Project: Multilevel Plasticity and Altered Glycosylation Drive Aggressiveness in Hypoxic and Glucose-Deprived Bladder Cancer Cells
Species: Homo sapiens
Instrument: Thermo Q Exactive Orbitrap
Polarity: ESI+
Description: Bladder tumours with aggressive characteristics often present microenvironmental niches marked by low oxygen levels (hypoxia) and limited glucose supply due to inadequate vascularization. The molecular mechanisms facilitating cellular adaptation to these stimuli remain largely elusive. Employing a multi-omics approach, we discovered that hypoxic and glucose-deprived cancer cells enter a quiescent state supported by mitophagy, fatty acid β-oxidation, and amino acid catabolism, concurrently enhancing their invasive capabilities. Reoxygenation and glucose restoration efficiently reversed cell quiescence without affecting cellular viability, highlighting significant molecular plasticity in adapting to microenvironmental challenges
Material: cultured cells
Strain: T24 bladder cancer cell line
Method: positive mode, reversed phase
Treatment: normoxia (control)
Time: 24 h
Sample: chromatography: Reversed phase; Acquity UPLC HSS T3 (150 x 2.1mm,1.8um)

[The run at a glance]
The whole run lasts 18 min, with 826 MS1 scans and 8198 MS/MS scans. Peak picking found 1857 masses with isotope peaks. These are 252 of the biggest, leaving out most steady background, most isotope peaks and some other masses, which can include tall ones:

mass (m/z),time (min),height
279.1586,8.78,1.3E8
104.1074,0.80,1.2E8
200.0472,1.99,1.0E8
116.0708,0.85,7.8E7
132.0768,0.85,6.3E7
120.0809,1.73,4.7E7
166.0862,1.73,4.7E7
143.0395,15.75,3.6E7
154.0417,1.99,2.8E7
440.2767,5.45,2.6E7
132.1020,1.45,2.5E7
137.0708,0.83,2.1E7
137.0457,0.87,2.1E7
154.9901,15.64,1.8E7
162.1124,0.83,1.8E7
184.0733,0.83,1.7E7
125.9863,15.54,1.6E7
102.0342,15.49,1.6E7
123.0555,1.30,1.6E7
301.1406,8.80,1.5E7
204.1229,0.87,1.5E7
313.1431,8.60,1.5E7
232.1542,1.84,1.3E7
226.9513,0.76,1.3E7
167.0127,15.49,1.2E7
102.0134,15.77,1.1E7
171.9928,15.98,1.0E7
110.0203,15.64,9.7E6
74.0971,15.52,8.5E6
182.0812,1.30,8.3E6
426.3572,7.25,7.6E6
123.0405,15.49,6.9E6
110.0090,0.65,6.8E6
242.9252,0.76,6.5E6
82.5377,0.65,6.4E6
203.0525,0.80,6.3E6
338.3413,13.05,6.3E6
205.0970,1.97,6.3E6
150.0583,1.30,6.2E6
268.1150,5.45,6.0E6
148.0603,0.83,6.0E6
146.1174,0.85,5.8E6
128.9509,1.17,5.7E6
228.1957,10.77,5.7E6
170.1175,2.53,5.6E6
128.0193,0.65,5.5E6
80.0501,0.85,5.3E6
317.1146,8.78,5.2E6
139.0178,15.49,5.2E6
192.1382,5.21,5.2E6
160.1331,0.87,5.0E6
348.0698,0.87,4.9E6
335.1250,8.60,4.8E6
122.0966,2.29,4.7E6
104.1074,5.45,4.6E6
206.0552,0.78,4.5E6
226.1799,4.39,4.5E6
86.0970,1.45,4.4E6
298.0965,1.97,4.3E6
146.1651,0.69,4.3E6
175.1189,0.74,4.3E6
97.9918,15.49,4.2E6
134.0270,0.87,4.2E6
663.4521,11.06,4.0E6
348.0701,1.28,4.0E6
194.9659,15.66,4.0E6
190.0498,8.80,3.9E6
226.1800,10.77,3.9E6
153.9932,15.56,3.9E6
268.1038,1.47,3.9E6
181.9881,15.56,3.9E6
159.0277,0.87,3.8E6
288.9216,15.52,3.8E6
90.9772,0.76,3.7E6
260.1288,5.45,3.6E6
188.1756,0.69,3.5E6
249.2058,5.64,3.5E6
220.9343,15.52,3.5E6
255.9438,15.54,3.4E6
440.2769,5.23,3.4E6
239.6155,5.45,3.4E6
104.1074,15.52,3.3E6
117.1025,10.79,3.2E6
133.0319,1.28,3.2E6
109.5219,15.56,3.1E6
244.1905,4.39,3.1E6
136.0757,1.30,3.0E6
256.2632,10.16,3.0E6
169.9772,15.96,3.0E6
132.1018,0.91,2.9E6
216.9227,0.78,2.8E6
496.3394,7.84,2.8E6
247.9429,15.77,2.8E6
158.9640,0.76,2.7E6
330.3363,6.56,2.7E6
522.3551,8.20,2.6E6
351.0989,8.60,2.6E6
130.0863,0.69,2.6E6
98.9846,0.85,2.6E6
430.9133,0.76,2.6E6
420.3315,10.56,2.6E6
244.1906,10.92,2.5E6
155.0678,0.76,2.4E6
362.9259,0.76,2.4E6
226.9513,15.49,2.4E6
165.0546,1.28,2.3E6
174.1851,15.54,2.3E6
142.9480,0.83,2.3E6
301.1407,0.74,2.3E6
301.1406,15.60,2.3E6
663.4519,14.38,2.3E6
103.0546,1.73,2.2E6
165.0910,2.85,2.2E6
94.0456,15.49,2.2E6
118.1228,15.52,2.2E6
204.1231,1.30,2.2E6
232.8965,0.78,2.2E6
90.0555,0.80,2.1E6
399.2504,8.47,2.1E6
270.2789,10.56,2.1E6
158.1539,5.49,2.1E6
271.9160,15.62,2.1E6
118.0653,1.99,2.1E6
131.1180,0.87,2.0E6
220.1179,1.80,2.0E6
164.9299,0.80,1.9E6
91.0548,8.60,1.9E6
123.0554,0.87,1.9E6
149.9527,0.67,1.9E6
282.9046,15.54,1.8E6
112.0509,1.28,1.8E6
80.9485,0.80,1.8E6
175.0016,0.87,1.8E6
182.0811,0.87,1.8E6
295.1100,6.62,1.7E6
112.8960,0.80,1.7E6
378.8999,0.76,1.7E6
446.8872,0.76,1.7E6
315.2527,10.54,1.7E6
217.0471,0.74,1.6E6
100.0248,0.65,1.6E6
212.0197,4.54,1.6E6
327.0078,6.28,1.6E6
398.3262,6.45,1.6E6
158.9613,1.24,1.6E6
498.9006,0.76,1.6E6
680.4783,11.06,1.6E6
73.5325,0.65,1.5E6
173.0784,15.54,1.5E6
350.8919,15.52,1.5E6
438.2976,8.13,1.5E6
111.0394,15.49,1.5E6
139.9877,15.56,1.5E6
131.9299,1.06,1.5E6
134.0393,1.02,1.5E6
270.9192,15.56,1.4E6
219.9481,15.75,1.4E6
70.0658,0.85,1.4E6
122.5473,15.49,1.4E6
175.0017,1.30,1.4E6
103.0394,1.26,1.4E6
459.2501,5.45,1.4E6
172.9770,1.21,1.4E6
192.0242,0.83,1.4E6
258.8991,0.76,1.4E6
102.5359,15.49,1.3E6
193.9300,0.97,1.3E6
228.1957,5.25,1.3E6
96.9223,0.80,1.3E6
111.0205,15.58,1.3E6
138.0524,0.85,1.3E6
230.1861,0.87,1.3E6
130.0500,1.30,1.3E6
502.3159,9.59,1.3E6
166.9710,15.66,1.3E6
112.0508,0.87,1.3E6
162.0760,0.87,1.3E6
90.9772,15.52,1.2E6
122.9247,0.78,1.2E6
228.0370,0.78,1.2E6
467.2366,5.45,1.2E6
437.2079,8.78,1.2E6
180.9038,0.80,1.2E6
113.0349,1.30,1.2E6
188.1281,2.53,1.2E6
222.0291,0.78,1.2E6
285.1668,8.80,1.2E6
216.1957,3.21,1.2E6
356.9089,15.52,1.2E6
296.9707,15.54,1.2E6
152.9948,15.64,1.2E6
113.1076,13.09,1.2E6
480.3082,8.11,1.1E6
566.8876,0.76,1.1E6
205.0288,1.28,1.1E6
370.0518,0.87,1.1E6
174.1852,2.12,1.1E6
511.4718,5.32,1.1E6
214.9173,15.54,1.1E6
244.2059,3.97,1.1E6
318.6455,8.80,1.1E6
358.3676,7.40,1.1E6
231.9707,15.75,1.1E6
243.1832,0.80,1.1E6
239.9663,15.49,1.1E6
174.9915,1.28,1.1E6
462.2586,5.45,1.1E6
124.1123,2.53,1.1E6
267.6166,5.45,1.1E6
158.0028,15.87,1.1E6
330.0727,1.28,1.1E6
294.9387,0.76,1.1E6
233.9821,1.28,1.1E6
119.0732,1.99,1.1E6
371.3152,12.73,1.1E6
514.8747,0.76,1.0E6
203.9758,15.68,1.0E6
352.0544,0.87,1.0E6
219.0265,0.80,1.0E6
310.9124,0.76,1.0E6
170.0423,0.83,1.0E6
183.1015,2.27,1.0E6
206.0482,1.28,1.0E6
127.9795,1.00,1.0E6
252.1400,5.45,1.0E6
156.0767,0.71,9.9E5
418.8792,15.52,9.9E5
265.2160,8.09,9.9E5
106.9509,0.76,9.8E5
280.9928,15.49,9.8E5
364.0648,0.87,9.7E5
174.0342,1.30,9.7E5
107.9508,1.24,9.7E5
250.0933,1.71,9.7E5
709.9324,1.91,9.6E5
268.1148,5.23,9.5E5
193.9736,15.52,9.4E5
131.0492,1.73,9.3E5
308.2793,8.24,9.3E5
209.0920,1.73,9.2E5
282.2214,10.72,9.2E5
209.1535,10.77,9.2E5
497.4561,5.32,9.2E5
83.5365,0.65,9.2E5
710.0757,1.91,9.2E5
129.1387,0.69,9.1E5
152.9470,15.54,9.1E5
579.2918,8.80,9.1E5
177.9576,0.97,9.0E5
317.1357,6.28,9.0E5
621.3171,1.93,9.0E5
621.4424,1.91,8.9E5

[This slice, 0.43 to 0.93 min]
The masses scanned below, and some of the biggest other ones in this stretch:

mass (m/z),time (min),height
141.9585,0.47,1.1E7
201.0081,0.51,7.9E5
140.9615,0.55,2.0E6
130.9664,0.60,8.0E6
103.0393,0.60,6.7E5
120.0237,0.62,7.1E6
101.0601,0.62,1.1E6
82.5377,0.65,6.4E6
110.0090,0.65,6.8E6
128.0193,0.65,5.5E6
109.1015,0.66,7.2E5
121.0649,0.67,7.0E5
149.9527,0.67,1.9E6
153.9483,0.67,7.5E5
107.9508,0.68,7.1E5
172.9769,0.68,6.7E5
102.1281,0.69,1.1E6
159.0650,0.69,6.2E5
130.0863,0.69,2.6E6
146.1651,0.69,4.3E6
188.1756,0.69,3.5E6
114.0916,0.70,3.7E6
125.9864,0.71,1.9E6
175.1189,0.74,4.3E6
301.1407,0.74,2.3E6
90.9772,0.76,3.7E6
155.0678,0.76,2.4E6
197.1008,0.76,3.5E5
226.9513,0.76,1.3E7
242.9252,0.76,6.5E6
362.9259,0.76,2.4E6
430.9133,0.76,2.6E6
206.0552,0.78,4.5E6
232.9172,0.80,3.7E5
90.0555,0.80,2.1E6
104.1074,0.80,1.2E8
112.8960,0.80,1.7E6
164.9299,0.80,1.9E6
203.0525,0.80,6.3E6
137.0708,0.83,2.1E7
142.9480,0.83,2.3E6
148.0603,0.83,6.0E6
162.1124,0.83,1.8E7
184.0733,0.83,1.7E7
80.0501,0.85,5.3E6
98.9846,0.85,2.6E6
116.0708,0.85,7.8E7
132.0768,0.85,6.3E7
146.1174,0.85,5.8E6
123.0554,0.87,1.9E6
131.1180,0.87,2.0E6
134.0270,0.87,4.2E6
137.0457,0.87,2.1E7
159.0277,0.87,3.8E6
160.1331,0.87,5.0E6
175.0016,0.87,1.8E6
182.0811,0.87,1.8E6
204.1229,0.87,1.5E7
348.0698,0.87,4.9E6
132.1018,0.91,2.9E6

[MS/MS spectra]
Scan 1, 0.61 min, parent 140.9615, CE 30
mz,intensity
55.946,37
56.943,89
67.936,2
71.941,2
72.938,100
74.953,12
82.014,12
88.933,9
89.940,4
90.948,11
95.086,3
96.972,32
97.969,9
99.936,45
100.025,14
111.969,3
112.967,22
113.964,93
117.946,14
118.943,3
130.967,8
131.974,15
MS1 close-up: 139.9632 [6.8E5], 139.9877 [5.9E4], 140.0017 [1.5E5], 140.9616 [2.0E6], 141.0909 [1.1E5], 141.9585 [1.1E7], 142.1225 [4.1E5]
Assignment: Reads as inorganic or metal-containing ion. Confidence 0.80.

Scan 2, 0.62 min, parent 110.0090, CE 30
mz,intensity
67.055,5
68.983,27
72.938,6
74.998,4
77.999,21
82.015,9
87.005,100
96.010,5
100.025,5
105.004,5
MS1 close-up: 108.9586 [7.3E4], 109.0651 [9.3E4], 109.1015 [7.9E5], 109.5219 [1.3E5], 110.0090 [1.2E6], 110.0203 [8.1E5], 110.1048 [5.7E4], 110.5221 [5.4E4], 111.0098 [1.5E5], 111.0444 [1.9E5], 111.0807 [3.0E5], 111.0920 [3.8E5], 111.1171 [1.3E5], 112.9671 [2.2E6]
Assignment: Likely magnesium adduct ion: MgC3H4NO2+. Confidence 0.76.

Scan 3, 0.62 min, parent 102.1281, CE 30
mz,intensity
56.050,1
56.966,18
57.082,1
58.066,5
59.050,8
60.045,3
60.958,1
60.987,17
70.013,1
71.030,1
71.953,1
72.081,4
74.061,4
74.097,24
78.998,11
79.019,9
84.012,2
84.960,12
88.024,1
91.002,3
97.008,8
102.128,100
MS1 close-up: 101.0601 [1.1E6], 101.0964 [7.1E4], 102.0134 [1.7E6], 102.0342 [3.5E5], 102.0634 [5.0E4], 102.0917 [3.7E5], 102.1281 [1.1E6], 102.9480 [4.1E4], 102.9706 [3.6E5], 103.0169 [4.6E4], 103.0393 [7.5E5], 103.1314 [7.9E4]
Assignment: Ion C6H16N+, likely [M+H]+ of C6H15N; structure open. The spectrum may be mixed.

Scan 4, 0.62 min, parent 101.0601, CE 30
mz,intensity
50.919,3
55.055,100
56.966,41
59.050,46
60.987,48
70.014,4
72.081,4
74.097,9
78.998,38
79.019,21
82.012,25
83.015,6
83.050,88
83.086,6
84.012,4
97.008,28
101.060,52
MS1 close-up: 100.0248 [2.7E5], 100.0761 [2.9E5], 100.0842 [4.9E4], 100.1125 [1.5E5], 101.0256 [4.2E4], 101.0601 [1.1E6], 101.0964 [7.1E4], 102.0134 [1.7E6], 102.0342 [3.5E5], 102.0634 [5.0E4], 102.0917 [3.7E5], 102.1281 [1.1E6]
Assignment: Ion C5H9O2+, likely [M+H]+ of C5H8O2; structure open. Confidence 0.75.
Structure candidates for C5H8O2 [M+H]+, most likely first:
- 5-valerolactone, O=C1CCCCO1: 0.19
- 3,3-Dimethylacrylic acid, CC(C)=CC(=O)O: 0.05
- Acetylacetone, CC(=O)CC(C)=O: 0.04
- something else: 0.72
Peak assignments:
- 55.055 C4H7+ loss of CH2O2
- 59.050 C3H7O+ loss of C2H2O
- 83.050 C5H7O+ loss of H2O
- 101.060 C5H9O2+ (precursor)

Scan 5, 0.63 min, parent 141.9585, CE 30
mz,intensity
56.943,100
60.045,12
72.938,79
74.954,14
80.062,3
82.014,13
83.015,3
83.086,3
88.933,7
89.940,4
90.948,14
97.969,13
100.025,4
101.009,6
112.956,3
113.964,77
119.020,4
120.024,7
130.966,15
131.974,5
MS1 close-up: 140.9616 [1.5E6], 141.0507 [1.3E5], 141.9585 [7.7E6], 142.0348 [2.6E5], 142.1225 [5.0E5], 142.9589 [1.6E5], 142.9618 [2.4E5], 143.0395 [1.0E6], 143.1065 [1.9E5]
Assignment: Reads as inorganic or metal-containing ion. Confidence 0.80.

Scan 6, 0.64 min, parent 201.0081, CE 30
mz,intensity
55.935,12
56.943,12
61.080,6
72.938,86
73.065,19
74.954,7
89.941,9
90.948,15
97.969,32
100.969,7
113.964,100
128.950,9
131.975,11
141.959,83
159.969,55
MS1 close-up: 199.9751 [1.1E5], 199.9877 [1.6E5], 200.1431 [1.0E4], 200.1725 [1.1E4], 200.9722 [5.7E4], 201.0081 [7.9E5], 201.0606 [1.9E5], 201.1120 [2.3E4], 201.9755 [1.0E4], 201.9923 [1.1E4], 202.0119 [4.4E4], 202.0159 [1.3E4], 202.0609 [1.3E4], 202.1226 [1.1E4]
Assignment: Reads as inorganic or metal-containing ion. Confidence 0.80.

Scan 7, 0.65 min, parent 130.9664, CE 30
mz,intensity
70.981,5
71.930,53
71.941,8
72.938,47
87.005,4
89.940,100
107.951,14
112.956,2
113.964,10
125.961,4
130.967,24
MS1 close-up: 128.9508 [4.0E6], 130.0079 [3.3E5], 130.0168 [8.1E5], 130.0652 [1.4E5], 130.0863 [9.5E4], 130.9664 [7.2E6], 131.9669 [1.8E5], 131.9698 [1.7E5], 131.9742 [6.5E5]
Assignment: Reads as inorganic or metal-containing ion. Confidence 0.80.

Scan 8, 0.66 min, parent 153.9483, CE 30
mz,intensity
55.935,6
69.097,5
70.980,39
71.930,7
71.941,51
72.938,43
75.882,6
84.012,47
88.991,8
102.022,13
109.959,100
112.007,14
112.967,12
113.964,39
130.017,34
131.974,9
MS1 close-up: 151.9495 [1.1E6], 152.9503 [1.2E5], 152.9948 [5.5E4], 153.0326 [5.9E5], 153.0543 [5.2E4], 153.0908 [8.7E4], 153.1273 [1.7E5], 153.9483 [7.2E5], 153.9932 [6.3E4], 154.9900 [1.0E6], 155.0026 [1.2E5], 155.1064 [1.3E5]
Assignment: Reads as inorganic or metal-containing ion. Confidence 0.80.

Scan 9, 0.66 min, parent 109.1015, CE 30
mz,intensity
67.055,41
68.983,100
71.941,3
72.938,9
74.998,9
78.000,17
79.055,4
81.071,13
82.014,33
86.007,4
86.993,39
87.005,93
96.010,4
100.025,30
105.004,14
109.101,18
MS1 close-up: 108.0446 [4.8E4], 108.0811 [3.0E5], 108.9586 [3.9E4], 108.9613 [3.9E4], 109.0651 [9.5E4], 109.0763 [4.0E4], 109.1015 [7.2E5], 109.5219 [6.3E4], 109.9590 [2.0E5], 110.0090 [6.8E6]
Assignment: The ion is C8H13+. A better scan would help confirm this. Much of the strong signal is not assigned to this ion.

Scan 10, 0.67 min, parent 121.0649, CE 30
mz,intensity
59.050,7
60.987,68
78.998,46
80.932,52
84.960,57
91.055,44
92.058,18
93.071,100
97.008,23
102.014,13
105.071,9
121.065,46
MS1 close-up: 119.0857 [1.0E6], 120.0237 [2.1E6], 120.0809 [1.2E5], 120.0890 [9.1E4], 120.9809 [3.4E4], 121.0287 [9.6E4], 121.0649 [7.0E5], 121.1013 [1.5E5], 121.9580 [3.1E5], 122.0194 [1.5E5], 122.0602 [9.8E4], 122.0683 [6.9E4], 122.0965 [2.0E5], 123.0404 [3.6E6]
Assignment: Ion formula probably C8H9O+. The call may need more than this one scan.

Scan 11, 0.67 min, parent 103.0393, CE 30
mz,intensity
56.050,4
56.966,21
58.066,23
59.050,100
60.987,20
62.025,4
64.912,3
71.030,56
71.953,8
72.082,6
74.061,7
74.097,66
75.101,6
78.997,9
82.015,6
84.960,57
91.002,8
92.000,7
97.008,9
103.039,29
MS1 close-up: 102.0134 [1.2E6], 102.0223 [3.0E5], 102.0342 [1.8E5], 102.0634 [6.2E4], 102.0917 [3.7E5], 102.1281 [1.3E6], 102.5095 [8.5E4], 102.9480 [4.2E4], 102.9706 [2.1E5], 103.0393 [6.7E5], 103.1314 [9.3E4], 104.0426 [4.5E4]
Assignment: Ion formula probably C4H7O3+. A better scan would help confirm this.

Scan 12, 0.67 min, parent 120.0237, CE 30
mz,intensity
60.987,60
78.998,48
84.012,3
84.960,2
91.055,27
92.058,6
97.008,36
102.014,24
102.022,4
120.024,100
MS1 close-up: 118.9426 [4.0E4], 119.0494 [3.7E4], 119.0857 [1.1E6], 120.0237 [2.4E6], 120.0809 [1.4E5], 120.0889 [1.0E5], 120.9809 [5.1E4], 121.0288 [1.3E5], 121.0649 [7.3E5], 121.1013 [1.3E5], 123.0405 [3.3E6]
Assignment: Losses from the precursor: H2O to 102.014.

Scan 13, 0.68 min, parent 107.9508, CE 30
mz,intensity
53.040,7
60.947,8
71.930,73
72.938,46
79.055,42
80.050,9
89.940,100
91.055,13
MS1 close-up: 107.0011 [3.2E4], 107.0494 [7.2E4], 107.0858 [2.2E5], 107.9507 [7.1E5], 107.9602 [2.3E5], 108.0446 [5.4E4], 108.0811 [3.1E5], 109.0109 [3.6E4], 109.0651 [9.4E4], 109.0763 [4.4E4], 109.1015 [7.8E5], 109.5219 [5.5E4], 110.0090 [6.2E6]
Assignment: Likely iron adduct ion: FeH4O3+. Confidence 0.97.

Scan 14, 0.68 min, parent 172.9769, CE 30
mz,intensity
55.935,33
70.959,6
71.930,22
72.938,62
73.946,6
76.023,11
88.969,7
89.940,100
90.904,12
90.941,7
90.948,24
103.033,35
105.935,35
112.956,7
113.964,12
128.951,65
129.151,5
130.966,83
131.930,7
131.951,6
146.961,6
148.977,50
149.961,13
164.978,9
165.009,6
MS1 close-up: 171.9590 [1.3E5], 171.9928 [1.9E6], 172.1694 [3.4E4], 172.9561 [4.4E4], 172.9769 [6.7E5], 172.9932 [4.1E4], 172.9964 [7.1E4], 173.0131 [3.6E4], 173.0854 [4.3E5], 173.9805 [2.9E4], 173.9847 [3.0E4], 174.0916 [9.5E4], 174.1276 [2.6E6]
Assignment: Reads as inorganic or metal-containing ion. Confidence 0.80. The spectrum may be mixed.

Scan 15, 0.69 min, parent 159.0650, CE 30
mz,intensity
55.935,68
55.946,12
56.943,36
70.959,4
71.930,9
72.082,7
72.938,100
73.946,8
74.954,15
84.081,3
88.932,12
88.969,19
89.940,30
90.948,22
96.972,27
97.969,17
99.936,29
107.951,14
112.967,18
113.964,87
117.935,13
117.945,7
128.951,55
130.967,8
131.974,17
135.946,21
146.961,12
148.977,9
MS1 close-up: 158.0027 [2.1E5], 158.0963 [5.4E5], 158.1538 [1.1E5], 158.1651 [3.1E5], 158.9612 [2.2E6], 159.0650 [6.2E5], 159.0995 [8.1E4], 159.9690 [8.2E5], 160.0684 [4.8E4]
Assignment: Ion formula probably C7H11O4+. A better scan would help confirm this. Much of the strong signal is not assigned to this ion. The spectrum may be mixed.

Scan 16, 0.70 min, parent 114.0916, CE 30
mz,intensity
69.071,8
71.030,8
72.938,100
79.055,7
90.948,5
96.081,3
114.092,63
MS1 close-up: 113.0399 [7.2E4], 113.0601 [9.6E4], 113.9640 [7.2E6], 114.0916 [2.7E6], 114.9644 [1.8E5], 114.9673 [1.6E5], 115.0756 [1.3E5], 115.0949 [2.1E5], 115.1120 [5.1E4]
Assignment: Ion formula probably C6H12NO+. Possibly formed in the source. Much of the strong signal is not assigned to this ion. The spectrum may be mixed.

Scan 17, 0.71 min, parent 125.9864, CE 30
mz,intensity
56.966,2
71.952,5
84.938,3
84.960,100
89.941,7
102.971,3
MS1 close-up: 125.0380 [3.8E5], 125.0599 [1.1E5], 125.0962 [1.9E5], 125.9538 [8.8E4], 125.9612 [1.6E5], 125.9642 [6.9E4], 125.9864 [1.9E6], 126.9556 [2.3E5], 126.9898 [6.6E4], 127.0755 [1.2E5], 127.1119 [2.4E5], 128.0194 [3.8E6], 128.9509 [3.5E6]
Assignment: Reads as inorganic or metal-containing ion. Confidence 0.80.

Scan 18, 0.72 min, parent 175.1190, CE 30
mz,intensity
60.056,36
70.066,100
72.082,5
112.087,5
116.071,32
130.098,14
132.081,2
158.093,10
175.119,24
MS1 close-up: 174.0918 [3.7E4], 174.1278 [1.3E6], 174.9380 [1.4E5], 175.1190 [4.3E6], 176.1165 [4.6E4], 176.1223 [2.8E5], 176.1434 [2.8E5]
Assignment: C6H14N4O2, seen as [M+H]+. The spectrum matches Arginine, N=C(N)NCCCC(N)C(=O)O (MSI level 2).
Peak assignments:
- 70.066 C4H8N+ loss of C2H7N3O2
- 72.082 C4H10N+ loss of C2H5N3O2
- 112.087 C5H10N3+ loss of CH5NO2
- 116.071 C5H10NO2+ (piece *CCCC(N)C(=O)O)
- 130.098 C5H12N3O+ loss of CH3NO
- 158.093 C6H12N3O2+ loss of NH3
- 175.119 C6H15N4O2+ (precursor)

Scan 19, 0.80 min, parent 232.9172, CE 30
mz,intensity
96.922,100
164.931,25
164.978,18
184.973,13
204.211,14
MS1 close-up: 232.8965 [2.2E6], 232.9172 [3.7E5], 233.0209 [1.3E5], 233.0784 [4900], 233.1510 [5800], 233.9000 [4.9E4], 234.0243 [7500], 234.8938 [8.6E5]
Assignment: Reads as inorganic or metal-containing ion. Confidence 0.65. The spectrum may be mixed.

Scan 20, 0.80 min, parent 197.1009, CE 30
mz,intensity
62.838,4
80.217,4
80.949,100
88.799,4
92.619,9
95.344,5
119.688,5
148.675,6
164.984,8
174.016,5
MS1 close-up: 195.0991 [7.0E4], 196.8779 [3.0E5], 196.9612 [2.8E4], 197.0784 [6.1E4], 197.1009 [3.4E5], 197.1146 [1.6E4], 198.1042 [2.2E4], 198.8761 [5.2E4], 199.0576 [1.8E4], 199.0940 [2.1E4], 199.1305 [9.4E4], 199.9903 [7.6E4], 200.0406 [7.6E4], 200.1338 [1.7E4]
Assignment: Appears at about the same time as scan 18, and together they fit one molecule, C6H14N4O2, as [M+H]+ there and [M+Na]+ here. The ion is then C6H14N4NaO2+.

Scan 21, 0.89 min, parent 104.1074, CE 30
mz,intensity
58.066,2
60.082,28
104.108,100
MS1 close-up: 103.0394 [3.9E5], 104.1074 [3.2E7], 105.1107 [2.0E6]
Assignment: Likely Choline, C[N+](C)(C)CCO (C5H14NO, [M]+). Confidence 0.83. Class: Organonitrogen compounds.
Structure candidates for C5H14NO [M]+, most likely first:
- Choline, C[N+](C)(C)CCO: 0.83
- something else: 0.17
Peak assignments:
- 58.066 C3H8N+ dimethyliminium
- 60.082 C3H10N+ protonated trimethylamine
- 104.108 C5H14NO+ (precursor)

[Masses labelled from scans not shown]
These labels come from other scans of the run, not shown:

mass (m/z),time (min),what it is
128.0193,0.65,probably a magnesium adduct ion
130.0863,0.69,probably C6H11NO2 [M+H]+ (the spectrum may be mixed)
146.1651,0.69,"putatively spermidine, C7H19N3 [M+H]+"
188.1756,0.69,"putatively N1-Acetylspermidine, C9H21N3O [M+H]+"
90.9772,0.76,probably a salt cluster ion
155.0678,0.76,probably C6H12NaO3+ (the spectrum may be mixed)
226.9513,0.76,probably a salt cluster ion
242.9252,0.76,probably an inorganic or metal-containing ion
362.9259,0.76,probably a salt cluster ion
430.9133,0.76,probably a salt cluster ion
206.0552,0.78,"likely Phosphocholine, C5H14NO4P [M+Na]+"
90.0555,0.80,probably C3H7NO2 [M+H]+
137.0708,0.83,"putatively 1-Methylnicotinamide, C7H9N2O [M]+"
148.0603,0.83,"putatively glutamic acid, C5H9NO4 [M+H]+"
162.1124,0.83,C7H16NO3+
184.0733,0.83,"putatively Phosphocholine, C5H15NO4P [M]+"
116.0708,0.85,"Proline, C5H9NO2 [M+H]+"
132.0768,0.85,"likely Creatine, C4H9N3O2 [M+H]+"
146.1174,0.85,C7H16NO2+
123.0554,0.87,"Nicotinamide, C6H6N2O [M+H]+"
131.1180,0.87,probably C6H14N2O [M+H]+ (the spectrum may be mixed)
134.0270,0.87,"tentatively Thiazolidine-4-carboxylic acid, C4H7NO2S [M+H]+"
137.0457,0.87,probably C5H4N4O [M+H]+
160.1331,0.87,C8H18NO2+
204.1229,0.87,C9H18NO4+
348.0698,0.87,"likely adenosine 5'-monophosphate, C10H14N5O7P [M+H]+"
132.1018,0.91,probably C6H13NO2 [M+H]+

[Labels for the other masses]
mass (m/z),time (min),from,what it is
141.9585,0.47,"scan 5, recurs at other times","probably an inorganic or metal-containing ion (perhaps background, or a peak's tail)"
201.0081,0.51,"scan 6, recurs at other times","probably an inorganic or metal-containing ion (perhaps background, or a peak's tail)"
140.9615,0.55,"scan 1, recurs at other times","probably an inorganic or metal-containing ion (perhaps background, or a peak's tail)"
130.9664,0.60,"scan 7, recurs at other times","probably an inorganic or metal-containing ion (perhaps background, or a peak's tail)"
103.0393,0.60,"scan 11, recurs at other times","tentatively C4H7O3+ (perhaps background, or a peak's tail)"
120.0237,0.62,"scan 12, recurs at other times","unlabelled (perhaps background, or a peak's tail)"
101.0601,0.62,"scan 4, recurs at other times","probably C5H8O2 [M+H]+ (perhaps background, or a peak's tail)"
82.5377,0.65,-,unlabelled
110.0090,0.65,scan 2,probably a magnesium adduct ion
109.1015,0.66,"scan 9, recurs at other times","probably C8H13+ (the spectrum may be mixed) (perhaps background, or a peak's tail)"
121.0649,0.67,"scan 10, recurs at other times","tentatively C8H9O+ (perhaps background, or a peak's tail)"
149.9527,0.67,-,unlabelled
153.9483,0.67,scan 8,probably an inorganic or metal-containing ion
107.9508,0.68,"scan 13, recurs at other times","probably an iron adduct ion (perhaps background, or a peak's tail)"
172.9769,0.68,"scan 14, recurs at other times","probably an inorganic or metal-containing ion (perhaps background, or a peak's tail)"
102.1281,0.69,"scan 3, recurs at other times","probably C6H15N [M+H]+ (the spectrum may be mixed) (perhaps background, or a peak's tail)"
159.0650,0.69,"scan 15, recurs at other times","tentatively C7H11O4+ (the spectrum may be mixed) (perhaps background, or a peak's tail)"
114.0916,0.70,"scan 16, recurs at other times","tentatively C6H12NO+ (the spectrum may be mixed) (perhaps background, or a peak's tail)"
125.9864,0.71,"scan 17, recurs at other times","probably an inorganic or metal-containing ion (perhaps background, or a peak's tail)"
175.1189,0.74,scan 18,"putatively Arginine, C6H14N4O2 [M+H]+"
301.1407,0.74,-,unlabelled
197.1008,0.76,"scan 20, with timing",probably [M+Na]+ of the molecule that gives 175.1189 (putatively Arginine)
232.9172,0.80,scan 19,probably an inorganic or metal-containing ion
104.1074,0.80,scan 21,"likely Choline, C5H14NO [M]+"
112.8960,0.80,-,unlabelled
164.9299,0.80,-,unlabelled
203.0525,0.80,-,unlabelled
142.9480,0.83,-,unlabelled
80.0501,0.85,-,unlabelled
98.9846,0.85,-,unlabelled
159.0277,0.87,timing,probably [M+Na]+ of the molecule that gives 137.0457 (C5H4N4O)
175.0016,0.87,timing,probably [M+K]+ of the molecule that gives 137.0457 (C5H4N4O)
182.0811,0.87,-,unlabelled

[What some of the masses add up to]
- At 0.74 min, 2 masses probably come from one molecule, putatively Arginine (C6H14N4O2): 175.1189 [M+H]+ and 197.1008 [M+Na]+.
- At 0.87 min, 3 masses probably come from one molecule, C5H4N4O: 137.0457 [M+H]+, 159.0277 [M+Na]+ and 175.0016 [M+K]+.